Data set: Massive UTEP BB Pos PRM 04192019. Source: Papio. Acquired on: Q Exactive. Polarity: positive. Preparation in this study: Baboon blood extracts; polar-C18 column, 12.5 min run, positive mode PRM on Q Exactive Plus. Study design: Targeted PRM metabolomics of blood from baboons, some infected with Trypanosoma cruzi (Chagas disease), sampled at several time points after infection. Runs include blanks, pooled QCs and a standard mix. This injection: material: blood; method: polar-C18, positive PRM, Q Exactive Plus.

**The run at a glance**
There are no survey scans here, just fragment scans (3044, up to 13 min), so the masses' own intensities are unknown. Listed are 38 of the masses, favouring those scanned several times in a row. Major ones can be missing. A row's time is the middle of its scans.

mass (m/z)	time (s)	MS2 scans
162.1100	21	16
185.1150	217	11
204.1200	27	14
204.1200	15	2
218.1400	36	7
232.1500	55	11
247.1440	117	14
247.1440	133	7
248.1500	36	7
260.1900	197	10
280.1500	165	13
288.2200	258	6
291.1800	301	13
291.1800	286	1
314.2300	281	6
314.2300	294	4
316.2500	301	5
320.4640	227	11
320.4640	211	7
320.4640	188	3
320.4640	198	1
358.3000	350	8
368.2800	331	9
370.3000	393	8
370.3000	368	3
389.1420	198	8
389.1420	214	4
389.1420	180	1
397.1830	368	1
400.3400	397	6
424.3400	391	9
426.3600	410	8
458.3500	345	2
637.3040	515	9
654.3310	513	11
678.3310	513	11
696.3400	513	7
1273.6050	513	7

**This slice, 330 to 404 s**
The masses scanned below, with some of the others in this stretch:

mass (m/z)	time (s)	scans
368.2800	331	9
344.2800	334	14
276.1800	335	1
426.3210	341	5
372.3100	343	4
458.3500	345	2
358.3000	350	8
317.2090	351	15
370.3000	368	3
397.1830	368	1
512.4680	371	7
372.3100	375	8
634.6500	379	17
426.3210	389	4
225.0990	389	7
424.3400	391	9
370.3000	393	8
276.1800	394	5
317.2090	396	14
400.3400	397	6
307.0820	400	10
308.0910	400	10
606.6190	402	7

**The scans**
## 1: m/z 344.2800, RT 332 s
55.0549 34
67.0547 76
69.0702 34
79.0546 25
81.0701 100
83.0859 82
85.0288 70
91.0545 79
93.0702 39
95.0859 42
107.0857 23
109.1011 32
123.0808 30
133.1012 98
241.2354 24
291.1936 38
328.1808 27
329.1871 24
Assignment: The ion is C19H38NO4+. Class: Fatty Acyls.

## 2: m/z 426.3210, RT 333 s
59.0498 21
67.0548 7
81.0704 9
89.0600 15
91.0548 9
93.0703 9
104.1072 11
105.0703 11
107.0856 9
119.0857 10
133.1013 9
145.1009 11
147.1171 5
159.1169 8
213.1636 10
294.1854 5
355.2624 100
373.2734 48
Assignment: The ion is C24H44NO5+. Class: Steroids and steroid derivatives.

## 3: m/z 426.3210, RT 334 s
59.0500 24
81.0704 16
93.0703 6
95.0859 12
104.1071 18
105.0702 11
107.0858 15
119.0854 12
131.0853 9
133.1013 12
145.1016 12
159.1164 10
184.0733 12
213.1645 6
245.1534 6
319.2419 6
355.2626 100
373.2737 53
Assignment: The ion is C24H44NO5+. Class: Steroids and steroid derivatives.

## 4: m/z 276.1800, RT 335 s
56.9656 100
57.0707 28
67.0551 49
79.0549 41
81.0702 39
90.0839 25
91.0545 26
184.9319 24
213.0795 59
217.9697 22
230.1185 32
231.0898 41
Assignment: Best ion formula, uncertain: C13H26NO5+. A better scan would help confirm this.

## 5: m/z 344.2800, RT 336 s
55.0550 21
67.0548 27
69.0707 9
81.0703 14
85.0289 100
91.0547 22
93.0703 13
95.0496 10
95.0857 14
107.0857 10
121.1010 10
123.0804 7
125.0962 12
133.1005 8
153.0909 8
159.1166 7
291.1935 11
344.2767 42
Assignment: Best ion formula, uncertain: C19H38NO4+.

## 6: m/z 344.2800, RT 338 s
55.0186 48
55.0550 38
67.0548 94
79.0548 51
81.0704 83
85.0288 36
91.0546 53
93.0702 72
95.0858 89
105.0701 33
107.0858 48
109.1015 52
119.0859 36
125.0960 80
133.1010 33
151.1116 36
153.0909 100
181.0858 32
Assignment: Best ion formula, uncertain: C19H38NO4+.

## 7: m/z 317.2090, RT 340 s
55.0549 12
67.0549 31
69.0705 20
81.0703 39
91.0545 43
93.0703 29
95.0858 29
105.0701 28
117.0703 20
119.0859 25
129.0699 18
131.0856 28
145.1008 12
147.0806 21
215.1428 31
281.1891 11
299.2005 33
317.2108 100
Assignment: The ion is C20H29O3+.

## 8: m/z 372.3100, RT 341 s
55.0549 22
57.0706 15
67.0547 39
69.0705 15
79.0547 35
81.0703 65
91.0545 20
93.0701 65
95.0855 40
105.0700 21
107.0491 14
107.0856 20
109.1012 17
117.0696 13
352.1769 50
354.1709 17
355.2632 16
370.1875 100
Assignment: Best ion formula, uncertain: C21H42NO4+.

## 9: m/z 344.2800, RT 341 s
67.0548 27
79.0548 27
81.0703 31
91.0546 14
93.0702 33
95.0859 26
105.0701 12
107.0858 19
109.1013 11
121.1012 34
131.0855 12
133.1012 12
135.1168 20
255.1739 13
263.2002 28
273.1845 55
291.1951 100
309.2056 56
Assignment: The ion is C19H38NO4+. A better scan would help confirm this.

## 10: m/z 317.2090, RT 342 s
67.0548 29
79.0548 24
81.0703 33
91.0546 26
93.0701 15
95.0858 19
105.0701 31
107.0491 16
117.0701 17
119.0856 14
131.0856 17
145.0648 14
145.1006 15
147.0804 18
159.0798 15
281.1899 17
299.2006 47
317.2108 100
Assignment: The ion is C20H29O3+.

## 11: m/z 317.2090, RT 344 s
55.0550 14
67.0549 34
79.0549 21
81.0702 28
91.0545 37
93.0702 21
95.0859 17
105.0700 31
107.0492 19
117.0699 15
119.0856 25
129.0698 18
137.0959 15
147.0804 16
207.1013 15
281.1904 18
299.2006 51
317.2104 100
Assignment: The ion is C20H29O3+.

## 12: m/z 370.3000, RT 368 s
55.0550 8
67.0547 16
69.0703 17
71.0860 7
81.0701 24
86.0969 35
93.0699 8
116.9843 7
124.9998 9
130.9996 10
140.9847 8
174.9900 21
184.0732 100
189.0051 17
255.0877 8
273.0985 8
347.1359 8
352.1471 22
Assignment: By mass alone: 93.0699 C7H9+, 86.0969 C5H12N+, 81.0701 C6H9+, 69.0703 C5H9+, 67.0547 C5H7+. Formula: undetermined. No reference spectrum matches.

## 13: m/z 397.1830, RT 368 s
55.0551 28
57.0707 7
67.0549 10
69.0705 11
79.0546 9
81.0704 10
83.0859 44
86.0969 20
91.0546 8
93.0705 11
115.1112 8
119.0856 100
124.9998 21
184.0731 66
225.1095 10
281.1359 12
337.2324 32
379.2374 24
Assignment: By mass alone: 119.0856 C9H11+, 93.0705 C7H9+, 86.0969 C5H12N+, 83.0859 C6H11+, 55.0551 C4H7+. Formula: undetermined. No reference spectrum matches.

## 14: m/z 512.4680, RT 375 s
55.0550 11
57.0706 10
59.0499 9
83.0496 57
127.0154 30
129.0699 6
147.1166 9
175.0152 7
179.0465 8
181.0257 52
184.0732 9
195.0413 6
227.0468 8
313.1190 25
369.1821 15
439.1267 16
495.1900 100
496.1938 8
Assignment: By mass alone: 59.0499 C3H7O+, 57.0706 C4H9+, 55.0550 C4H7+. Formula: undetermined. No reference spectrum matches.

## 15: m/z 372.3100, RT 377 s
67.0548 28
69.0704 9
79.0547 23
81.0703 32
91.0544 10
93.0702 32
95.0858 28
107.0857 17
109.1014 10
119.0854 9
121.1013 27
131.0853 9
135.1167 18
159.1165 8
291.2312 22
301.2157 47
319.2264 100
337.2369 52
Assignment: Best ion formula, uncertain: C21H42NO4+. A better scan would help confirm this.

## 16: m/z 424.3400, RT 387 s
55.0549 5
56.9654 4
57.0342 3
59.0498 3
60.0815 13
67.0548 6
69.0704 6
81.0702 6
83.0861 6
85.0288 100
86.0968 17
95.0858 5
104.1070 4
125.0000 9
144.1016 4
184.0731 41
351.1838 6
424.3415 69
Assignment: By mass alone: 86.0968 C5H12N+, 85.0288 C4H5O2+, 83.0861 C6H11+, 67.0548 C5H7+, 60.0815 C3H10N+. Formula: undetermined. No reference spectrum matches.

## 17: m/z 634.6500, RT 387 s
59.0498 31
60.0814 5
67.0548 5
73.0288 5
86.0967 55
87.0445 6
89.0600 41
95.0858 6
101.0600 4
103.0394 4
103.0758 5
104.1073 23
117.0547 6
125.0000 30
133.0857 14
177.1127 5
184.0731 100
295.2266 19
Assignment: By mass alone: 117.0547 C5H9O3+, 104.1073 C5H14NO+, 89.0600 C4H9O2+, 86.0967 C5H12N+, 59.0498 C3H7O+. Formula: undetermined. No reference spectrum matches.

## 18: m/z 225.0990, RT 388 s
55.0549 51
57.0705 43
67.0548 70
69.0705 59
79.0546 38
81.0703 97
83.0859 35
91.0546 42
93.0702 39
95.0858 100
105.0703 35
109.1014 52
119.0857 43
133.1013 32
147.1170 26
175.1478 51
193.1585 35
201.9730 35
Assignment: Likely inorganic or metal-containing ion. A better scan would help confirm this.

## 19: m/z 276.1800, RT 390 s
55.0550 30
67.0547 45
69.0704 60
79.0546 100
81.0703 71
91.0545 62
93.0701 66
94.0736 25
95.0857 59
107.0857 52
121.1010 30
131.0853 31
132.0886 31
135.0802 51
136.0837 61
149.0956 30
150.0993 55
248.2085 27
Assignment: Best ion formula, uncertain: C13H26NO5+. A better scan would help confirm this.

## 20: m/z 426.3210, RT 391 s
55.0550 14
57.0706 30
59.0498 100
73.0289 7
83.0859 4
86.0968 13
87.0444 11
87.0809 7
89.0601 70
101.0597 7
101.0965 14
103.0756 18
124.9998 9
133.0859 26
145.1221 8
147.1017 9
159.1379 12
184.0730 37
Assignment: By mass alone: 89.0601 C4H9O2+, 86.0968 C5H12N+, 59.0498 C3H7O+, 57.0706 C4H9+, 55.0550 C4H7+. Formula: undetermined. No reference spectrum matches.

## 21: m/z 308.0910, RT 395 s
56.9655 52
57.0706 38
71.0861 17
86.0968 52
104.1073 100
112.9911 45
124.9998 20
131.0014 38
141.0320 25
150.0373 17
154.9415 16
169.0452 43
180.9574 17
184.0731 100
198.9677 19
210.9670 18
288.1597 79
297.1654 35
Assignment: By mass alone: 104.1073 C5H14NO+, 86.0968 C5H12N+, 71.0861 C5H11+, 57.0706 C4H9+. Formula: undetermined. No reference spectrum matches.

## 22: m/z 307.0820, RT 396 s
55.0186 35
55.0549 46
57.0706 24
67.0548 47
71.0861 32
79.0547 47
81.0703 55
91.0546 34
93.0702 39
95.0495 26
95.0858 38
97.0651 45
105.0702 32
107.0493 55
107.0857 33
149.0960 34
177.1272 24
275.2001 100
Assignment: By mass alone: 93.0702 C7H9+, 81.0703 C6H9+, 79.0547 C6H7+, 67.0548 C5H7+, 55.0549 C4H7+. Formula: undetermined. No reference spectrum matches.

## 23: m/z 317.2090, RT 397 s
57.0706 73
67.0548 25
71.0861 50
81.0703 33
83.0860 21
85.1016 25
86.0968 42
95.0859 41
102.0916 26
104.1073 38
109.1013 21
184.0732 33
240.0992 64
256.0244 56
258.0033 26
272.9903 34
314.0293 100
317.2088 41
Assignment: By mass alone: 104.1073 C5H14NO+, 95.0859 C7H11+, 86.0968 C5H12N+, 71.0861 C5H11+, 57.0706 C4H9+. Formula: undetermined. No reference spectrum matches.

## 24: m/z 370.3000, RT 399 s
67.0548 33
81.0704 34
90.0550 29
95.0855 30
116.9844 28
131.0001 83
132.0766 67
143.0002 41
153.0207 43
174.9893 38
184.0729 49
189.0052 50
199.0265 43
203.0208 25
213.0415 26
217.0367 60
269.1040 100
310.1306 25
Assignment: By mass alone: 90.0550 C3H8NO2+, 81.0704 C6H9+, 67.0548 C5H7+. Formula: undetermined. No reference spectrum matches.

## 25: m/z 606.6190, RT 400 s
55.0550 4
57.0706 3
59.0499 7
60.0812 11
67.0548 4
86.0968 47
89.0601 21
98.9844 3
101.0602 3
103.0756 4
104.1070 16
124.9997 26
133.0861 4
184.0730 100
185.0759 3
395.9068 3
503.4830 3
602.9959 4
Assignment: By mass alone: 104.1070 C5H14NO+, 89.0601 C4H9O2+, 86.0968 C5H12N+, 60.0812 C3H10N+, 59.0499 C3H7O+. Formula: undetermined. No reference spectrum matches.

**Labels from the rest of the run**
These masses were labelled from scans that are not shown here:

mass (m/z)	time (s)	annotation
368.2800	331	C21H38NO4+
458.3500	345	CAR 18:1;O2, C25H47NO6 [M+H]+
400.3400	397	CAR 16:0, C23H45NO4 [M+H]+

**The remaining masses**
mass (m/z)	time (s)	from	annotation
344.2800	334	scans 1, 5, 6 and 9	C19H38NO4+
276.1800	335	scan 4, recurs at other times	tentatively C13H26NO5+ (perhaps background, or a peak's tail)
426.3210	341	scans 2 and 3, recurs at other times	C24H44NO5+ (perhaps background, or a peak's tail)
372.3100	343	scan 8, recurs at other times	tentatively C21H42NO4+ (perhaps background, or a peak's tail)
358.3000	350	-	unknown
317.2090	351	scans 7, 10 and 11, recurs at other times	C20H29O3+ (perhaps background, or a peak's tail)
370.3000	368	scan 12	unknown
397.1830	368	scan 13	unknown
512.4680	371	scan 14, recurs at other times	unknown (perhaps background, or a peak's tail)
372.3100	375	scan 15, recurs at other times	tentatively C21H42NO4+ (perhaps background, or a peak's tail)
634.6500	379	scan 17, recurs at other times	unknown (perhaps background, or a peak's tail)
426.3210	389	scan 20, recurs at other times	unknown (perhaps background, or a peak's tail)
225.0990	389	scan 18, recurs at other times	probably an inorganic or metal-containing ion (perhaps background, or a peak's tail)
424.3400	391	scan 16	unknown
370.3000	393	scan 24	unknown
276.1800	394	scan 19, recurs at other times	tentatively C13H26NO5+ (perhaps background, or a peak's tail)
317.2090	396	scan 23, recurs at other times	unknown (perhaps background, or a peak's tail)
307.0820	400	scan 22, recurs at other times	unknown (perhaps background, or a peak's tail)
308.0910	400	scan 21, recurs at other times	unknown (perhaps background, or a peak's tail)
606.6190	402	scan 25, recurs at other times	unknown (perhaps background, or a peak's tail)